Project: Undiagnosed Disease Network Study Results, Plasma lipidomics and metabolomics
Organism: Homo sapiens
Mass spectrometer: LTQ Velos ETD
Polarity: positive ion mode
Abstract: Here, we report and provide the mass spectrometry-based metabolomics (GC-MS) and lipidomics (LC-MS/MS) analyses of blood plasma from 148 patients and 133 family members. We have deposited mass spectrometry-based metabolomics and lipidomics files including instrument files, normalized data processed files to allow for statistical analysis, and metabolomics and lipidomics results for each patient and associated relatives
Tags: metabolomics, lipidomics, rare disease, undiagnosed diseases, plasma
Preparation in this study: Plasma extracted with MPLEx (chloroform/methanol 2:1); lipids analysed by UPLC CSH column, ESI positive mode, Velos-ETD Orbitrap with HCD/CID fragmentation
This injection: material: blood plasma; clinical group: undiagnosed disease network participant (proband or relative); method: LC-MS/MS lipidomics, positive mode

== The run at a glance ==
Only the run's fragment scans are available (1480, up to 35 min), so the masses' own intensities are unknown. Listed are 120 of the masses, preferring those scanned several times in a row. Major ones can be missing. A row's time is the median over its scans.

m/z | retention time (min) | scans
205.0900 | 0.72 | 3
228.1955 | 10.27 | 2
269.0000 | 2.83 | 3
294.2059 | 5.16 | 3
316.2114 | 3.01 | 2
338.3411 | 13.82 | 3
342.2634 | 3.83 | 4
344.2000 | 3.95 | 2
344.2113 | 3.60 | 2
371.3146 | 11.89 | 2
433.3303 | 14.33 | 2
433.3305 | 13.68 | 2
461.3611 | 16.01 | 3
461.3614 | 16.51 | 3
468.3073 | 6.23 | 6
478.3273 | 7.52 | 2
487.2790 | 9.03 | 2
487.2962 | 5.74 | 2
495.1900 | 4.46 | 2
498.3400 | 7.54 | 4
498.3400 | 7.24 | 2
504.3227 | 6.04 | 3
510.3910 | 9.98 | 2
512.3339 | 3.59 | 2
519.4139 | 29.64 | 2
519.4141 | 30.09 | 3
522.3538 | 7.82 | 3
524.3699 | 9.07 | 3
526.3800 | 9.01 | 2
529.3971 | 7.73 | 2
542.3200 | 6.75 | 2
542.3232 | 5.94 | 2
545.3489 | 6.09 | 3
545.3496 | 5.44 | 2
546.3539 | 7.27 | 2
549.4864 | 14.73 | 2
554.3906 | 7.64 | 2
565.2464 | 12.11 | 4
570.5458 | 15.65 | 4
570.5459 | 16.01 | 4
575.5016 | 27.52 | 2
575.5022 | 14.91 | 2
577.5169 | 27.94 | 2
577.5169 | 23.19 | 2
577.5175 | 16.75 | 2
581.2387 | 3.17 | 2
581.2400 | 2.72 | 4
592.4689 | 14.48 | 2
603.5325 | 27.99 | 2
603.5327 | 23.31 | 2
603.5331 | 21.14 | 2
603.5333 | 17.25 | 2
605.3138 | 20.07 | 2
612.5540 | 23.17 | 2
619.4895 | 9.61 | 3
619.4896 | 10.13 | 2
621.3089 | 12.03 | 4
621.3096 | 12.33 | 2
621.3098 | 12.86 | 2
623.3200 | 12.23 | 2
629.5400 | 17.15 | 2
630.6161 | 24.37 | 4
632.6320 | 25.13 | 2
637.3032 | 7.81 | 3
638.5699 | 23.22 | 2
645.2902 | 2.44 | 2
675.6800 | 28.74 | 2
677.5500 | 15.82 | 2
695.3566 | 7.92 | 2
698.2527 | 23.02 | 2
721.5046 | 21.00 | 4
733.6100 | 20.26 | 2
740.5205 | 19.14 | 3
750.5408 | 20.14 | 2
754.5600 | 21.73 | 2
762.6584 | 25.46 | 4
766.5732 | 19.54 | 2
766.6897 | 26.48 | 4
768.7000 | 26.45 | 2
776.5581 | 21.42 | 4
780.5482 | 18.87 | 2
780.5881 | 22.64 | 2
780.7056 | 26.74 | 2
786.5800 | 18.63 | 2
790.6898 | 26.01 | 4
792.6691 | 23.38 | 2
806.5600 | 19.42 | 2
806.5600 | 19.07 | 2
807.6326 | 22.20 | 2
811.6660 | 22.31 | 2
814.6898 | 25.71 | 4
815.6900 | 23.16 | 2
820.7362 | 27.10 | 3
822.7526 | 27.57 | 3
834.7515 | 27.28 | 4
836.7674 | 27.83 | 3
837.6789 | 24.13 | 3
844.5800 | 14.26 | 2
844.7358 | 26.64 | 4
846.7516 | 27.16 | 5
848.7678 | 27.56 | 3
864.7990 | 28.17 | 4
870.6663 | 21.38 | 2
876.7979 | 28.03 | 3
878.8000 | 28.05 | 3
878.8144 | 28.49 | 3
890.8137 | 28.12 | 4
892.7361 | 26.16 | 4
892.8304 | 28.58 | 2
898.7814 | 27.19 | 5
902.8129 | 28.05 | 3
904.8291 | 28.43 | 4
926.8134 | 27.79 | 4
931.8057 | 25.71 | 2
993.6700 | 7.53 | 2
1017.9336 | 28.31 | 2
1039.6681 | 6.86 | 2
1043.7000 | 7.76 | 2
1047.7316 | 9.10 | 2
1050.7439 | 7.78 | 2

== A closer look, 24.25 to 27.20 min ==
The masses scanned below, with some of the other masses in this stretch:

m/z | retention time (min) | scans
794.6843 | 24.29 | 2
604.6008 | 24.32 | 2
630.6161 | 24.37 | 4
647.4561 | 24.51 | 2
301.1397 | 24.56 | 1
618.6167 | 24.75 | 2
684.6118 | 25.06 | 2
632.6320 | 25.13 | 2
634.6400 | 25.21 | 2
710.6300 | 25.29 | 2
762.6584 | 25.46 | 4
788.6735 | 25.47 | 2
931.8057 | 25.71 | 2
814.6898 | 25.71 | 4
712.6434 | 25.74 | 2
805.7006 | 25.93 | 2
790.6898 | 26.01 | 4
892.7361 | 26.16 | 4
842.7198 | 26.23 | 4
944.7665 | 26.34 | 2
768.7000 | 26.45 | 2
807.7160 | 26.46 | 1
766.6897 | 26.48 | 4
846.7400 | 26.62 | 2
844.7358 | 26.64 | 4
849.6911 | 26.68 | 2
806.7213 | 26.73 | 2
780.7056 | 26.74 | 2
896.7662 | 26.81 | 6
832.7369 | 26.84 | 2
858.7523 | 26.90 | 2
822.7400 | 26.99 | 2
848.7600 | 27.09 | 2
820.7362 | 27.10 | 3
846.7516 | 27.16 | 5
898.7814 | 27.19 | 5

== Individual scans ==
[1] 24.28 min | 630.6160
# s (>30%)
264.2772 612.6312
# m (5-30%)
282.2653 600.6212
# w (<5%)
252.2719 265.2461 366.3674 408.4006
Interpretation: Ion formula C42H80NO2+; adduct and structure open. A better scan would help confirm this. Some main peaks are unassigned, so the spectrum may be mixed.

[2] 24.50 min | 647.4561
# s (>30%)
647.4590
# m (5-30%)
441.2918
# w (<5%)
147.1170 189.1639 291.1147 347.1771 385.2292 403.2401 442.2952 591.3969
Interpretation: Tentatively Irgafos 168, CC(C)(C)c1ccc(OP(Oc2ccc(C(C)(C)C)cc2C(C)(C)C)Oc2ccc(C(C)(C)C)cc2C(C)(C)C)c(C(C)(C)C)c1 (C42H63O3P, [M+H]+). (p = 0.61).
Possible structures for C42H63O3P [M+H]+ (probability):
  Irgafos 168, CC(C)(C)c1ccc(OP(Oc2ccc(C(C)(C)C)cc2C(C)(C)C)Oc2ccc(C(C)(C)C)cc2C(C)(C)C)c(C(C)(C)C)c1 61%
  tris(3,5-ditert-butylphenyl) phosphite, CC(C)(C)c1cc(OP(Oc2cc(C(C)(C)C)cc(C(C)(C)C)c2)Oc2cc(C(C)(C)C)cc(C(C)(C)C)c2)cc(C(C)(C)C)c1 7%
  not listed 32%
Peak assignments:
  147.1170: C11H15+
  189.1639: C14H21+
  291.1147: C16H20O3P+
  347.1771: C20H28O3P+
  403.2401: C24H36O3P+
  591.3969: C38H56O3P+ (loss of C4H8)
  647.4590: C42H64O3P+ (precursor)

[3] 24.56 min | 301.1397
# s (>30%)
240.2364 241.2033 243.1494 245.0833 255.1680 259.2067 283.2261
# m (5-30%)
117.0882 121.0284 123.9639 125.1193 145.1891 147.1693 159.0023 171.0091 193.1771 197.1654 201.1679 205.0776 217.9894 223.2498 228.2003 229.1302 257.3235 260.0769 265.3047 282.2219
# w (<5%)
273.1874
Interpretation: Ion formula C16H22NaO4+; adduct and structure open. Another ion of the same compound would help confirm this. Some main peaks are unassigned, so the spectrum may be mixed.

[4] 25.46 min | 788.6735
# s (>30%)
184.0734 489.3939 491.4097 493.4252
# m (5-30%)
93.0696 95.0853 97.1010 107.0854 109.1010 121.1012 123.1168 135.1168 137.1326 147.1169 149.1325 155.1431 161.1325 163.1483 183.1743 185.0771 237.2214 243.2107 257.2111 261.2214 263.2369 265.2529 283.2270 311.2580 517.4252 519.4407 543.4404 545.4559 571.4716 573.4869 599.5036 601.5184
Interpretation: [M+NH4]+ of TG 46:4, C49H86O6 (rule-based lipid annotation).
Peak assignments:
  93.0696: C7H9+
  95.0853: C7H11+
  97.1010: C7H13+
  107.0854: C8H11+
  109.1010: C8H13+
  121.1012: C9H13+
  123.1168: C9H15+
  135.1168: C10H15+
  137.1326: C10H17+
  147.1169: C11H15+
  149.1325: C11H17+
  155.1431: C10H19O+
  161.1325: C12H17+
  163.1483: C12H19+
  183.1743: C12H23O+
  237.2214: C16H29O+
  243.2107: C18H27+
  257.2111: C15H29O3+
  261.2214: C18H29O+
  263.2369: C18H31O+
  265.2529: C18H33O+
  283.2270: C17H31O3+
  311.2580: C19H35O3+
  489.3939: C31H53O4+
  491.4097: C31H55O4+
  493.4252: C31H57O4+
  517.4252: C33H57O4+
  519.4407: C33H59O4+
  543.4404: C35H59O4+
  545.4559: C35H61O4+
  571.4716: C37H63O4+
  573.4869: C37H65O4+
  599.5036: C39H67O4+
  601.5184: C39H69O4+

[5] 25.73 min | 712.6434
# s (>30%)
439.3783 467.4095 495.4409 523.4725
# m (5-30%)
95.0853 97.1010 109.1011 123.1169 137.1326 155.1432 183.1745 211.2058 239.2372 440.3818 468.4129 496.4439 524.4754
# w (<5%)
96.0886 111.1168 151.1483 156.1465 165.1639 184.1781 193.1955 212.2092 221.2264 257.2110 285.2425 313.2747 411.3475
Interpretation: triacylglycerol; TG 40:0; C43H82O6; [M+NH4]+. Sum composition; the individual chains are not resolved.
Peak assignments:
  95.0853: C7H11+
  97.1010: C7H13+
  109.1011: C8H13+
  123.1169: C9H15+
  137.1326: C10H17+
  155.1432: C10H19O+
  183.1745: C12H23O+
  211.2058: C14H27O+
  239.2372: C16H31O+
  439.3783: C27H51O4+
  467.4095: C29H55O4+
  495.4409: C31H59O4+
  523.4725: C33H63O4+

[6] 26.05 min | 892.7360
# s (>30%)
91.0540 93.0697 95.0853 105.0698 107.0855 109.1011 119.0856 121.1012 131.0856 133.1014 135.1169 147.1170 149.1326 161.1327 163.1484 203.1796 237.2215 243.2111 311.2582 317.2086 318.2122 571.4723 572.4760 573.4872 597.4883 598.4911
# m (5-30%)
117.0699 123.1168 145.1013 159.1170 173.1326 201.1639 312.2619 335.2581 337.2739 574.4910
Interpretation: triacylglycerol; TG 54:8; C57H94O6; [M+NH4]+.
Peak assignments:
  91.0540: C7H7+
  93.0697: C7H9+
  95.0853: C7H11+
  105.0698: C8H9+
  107.0855: C8H11+
  109.1011: C8H13+
  117.0699: C9H9+
  119.0856: C9H11+
  121.1012: C9H13+
  123.1168: C9H15+
  131.0856: C10H11+
  133.1014: C10H13+
  135.1169: C10H15+
  145.1013: C11H13+
  147.1170: C11H15+
  149.1326: C11H17+
  159.1170: C12H15+
  161.1327: C12H17+
  163.1484: C12H19+
  173.1326: C13H17+
  201.1639: C15H21+
  203.1796: C15H23+
  237.2215: C16H29O+
  243.2111: C18H27+
  311.2582: C19H35O3+
  335.2581: C21H35O3+
  337.2739: C21H37O3+
  571.4723: C37H63O4+
  573.4872: C37H65O4+
  597.4883: C39H65O4+

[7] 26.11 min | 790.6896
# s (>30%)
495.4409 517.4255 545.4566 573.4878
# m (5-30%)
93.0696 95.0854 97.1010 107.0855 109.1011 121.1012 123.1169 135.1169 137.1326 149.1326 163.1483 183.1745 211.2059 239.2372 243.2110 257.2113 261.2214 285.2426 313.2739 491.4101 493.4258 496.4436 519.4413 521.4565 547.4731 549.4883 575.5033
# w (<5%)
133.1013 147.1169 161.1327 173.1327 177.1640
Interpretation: triacylglycerol; TG 46:3; C49H88O6; [M+NH4]+.
Peak assignments:
  93.0696: C7H9+
  95.0854: C7H11+
  97.1010: C7H13+
  107.0855: C8H11+
  109.1011: C8H13+
  121.1012: C9H13+
  123.1169: C9H15+
  133.1013: C10H13+
  135.1169: C10H15+
  137.1326: C10H17+
  147.1169: C11H15+
  149.1326: C11H17+
  161.1327: C12H17+
  163.1483: C12H19+
  173.1327: C13H17+
  177.1640: C13H21+
  183.1745: C12H23O+
  211.2059: C14H27O+
  239.2372: C16H31O+
  243.2110: C18H27+
  257.2113: C15H29O3+
  261.2214: C18H29O+
  285.2426: C17H33O3+
  313.2739: C19H37O3+
  491.4101: C31H55O4+
  493.4258: C31H57O4+
  495.4409: C31H59O4+
  517.4255: C33H57O4+
  519.4413: C33H59O4+
  521.4565: C33H61O4+
  545.4566: C35H61O4+
  547.4731: C35H63O4+
  549.4883: C35H65O4+
  573.4878: C37H65O4+
  575.5033: C37H67O4+

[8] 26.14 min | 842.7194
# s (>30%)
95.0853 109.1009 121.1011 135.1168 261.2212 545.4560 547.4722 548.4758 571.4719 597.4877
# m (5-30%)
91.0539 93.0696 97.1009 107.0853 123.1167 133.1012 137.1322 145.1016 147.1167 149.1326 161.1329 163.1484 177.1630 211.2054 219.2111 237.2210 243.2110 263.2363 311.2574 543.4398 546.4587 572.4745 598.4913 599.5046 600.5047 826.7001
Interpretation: Lipid: TG 50:5 (C53H92O6, [M+NH4]+).
Peak assignments:
  91.0539: C7H7+
  93.0696: C7H9+
  95.0853: C7H11+
  97.1009: C7H13+
  107.0853: C8H11+
  109.1009: C8H13+
  121.1011: C9H13+
  123.1167: C9H15+
  133.1012: C10H13+
  135.1168: C10H15+
  137.1322: C10H17+
  145.1016: C11H13+
  147.1167: C11H15+
  149.1326: C11H17+
  161.1329: C12H17+
  163.1484: C12H19+
  177.1630: C13H21+
  211.2054: C14H27O+
  219.2111: C16H27+
  237.2210: C16H29O+
  243.2110: C18H27+
  261.2212: C18H29O+
  263.2363: C18H31O+
  311.2574: C19H35O3+
  543.4398: C35H59O4+
  545.4560: C35H61O4+
  547.4722: C35H63O4+
  571.4719: C37H63O4+
  597.4877: C39H65O4+
  599.5046: C39H67O4+

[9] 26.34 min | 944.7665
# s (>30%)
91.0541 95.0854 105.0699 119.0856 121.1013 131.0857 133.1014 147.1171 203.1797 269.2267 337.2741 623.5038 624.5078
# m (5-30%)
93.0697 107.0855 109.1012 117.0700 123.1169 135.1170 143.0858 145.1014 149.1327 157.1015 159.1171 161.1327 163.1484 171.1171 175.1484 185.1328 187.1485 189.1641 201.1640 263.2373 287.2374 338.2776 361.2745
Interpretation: Lipid: TG 58:10 (C61H98O6, [M+NH4]+).
Peak assignments:
  91.0541: C7H7+
  93.0697: C7H9+
  95.0854: C7H11+
  105.0699: C8H9+
  107.0855: C8H11+
  109.1012: C8H13+
  117.0700: C9H9+
  119.0856: C9H11+
  121.1013: C9H13+
  123.1169: C9H15+
  131.0857: C10H11+
  133.1014: C10H13+
  135.1170: C10H15+
  143.0858: C11H11+
  145.1014: C11H13+
  147.1171: C11H15+
  149.1327: C11H17+
  157.1015: C12H13+
  159.1171: C12H15+
  161.1327: C12H17+
  163.1484: C12H19+
  171.1171: C13H15+
  175.1484: C13H19+
  185.1328: C14H17+
  187.1485: C14H19+
  189.1641: C14H21+
  201.1640: C15H21+
  203.1797: C15H23+
  263.2373: C18H31O+
  269.2267: C20H29+
  287.2374: C20H31O+
  337.2741: C21H37O3+
  361.2745: C23H37O3+
  623.5038: C41H67O4+

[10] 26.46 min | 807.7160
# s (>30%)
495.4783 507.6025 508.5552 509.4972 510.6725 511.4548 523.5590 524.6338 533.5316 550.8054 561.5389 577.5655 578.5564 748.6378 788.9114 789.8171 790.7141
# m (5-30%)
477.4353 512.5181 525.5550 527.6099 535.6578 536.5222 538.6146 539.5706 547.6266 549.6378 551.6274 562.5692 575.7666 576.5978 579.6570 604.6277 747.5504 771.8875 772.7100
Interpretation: Ion formula probably C49H95N2O6+. Another ion of the same compound would help confirm this.

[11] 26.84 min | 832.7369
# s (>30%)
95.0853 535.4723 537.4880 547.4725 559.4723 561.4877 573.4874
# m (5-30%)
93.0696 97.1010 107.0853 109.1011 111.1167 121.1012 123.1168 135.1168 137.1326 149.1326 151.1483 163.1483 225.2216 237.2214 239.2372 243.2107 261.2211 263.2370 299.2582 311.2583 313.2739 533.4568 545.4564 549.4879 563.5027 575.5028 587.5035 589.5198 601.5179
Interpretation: triacylglycerol; TG 49:3; C52H94O6; [M+NH4]+.
Peak assignments:
  93.0696: C7H9+
  95.0853: C7H11+
  97.1010: C7H13+
  107.0853: C8H11+
  109.1011: C8H13+
  111.1167: C8H15+
  121.1012: C9H13+
  123.1168: C9H15+
  135.1168: C10H15+
  137.1326: C10H17+
  149.1326: C11H17+
  151.1483: C11H19+
  163.1483: C12H19+
  225.2216: C15H29O+
  237.2214: C16H29O+
  239.2372: C16H31O+
  243.2107: C18H27+
  261.2211: C18H29O+
  263.2370: C18H31O+
  299.2582: C18H35O3+
  311.2583: C19H35O3+
  313.2739: C19H37O3+
  533.4568: C34H61O4+
  535.4723: C34H63O4+
  537.4880: C34H65O4+
  545.4564: C35H61O4+
  547.4725: C35H63O4+
  549.4879: C35H65O4+
  559.4723: C36H63O4+
  561.4877: C36H65O4+
  563.5027: C36H67O4+
  573.4874: C37H65O4+
  575.5028: C37H67O4+
  587.5035: C38H67O4+
  589.5198: C38H69O4+
  601.5179: C39H69O4+

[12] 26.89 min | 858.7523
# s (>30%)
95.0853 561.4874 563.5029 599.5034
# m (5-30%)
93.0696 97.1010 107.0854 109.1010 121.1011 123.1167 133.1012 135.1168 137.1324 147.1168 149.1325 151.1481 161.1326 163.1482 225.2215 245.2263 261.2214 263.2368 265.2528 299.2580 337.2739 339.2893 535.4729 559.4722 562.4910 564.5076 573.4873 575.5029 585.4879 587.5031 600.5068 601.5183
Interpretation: triacylglycerol; TG 51:4; C54H96O6; [M+NH4]+.
Peak assignments:
  93.0696: C7H9+
  95.0853: C7H11+
  97.1010: C7H13+
  107.0854: C8H11+
  109.1010: C8H13+
  121.1011: C9H13+
  123.1167: C9H15+
  133.1012: C10H13+
  135.1168: C10H15+
  137.1324: C10H17+
  147.1168: C11H15+
  149.1325: C11H17+
  151.1481: C11H19+
  161.1326: C12H17+
  163.1482: C12H19+
  225.2215: C15H29O+
  245.2263: C18H29+
  261.2214: C18H29O+
  263.2368: C18H31O+
  265.2528: C18H33O+
  299.2580: C18H35O3+
  337.2739: C21H37O3+
  339.2893: C21H39O3+
  535.4729: C34H63O4+
  559.4722: C36H63O4+
  561.4874: C36H65O4+
  563.5029: C36H67O4+
  573.4873: C37H65O4+
  575.5029: C37H67O4+
  585.4879: C38H65O4+
  587.5031: C38H67O4+
  599.5034: C39H67O4+
  601.5183: C39H69O4+

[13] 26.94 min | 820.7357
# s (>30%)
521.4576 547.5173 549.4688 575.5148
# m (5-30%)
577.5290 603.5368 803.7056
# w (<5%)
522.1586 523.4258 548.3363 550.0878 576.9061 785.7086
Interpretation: [M+NH4]+ of TG 48:2, C51H94O6 (rule-based lipid annotation).
Peak assignments:
  521.4576: C33H61O4+
  603.5368: C39H71O4+

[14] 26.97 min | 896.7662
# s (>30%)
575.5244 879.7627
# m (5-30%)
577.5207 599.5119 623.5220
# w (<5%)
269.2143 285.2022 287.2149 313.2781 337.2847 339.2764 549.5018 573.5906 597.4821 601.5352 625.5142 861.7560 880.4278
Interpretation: Ion formula probably C57H102NO6+.
Peak assignments:
  575.5244: C34H71O6+
  577.5207: C37H69O4+
  623.5220: C38H71O6+

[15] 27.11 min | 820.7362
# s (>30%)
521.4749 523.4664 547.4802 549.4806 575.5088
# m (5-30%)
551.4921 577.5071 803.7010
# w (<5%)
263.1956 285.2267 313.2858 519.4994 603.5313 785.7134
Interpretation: Ion formula probably C51H98NO6+. A better scan would help confirm this.

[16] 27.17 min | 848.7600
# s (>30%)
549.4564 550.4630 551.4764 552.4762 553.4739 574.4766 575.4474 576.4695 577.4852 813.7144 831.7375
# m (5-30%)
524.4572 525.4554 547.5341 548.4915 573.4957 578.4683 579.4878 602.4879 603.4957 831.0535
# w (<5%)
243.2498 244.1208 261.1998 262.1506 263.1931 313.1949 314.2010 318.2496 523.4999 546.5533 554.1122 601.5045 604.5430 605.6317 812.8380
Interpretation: Ion formula probably C53H100NO6+. The selected precursor is its M+2 isotope peak.

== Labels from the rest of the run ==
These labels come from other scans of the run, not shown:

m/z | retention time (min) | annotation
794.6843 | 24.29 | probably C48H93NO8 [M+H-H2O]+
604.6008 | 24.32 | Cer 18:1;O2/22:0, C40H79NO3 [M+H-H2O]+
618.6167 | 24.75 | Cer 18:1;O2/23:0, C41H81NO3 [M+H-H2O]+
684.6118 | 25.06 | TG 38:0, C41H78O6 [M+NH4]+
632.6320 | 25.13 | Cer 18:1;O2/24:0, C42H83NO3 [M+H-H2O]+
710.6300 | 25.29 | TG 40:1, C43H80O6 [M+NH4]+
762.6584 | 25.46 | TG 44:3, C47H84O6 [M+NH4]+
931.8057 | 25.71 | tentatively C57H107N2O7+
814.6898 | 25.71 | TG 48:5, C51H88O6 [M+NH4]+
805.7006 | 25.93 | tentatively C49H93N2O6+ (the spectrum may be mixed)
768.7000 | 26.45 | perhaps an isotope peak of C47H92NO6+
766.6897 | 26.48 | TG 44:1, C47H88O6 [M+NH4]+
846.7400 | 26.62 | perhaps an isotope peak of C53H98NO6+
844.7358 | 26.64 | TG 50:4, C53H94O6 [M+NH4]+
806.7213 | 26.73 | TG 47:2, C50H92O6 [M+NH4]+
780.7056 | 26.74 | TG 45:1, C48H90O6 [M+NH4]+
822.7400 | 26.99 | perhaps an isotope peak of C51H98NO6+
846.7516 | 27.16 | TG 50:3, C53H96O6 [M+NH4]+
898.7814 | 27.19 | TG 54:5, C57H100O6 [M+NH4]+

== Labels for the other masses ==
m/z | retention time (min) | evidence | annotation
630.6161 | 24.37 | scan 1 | probably C42H80NO2+ (the spectrum may be mixed)
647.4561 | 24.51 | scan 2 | tentatively Irgafos 168, C42H63O3P [M+H]+, usually a lab contaminant
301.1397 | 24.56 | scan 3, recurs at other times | probably C16H22NaO4+ (the spectrum may be mixed) (perhaps background, or a peak's tail)
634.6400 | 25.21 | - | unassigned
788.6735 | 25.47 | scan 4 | TG 46:4, C49H86O6 [M+NH4]+
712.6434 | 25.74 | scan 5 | TG 40:0, C43H82O6 [M+NH4]+
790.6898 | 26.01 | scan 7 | TG 46:3, C49H88O6 [M+NH4]+
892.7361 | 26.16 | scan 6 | TG 54:8, C57H94O6 [M+NH4]+
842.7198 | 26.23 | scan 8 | TG 50:5, C53H92O6 [M+NH4]+
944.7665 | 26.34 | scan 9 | TG 58:10, C61H98O6 [M+NH4]+
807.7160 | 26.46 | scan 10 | tentatively C49H95N2O6+
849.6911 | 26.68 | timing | probably [M+Na]+ of the molecule that gives 844.7358 (TG 50:4)
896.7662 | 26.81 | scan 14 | tentatively C57H102NO6+
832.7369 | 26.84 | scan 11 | TG 49:3, C52H94O6 [M+NH4]+
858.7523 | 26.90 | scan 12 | TG 51:4, C54H96O6 [M+NH4]+
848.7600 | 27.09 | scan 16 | perhaps an isotope peak of C53H100NO6+
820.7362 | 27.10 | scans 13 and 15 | TG 48:2, C51H94O6 [M+NH4]+

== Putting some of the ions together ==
- At 26.64 min, 2 masses probably come from one molecule, TG 50:4 (C53H94O6): 844.7358 [M+NH4]+ and 849.6911 [M+Na]+.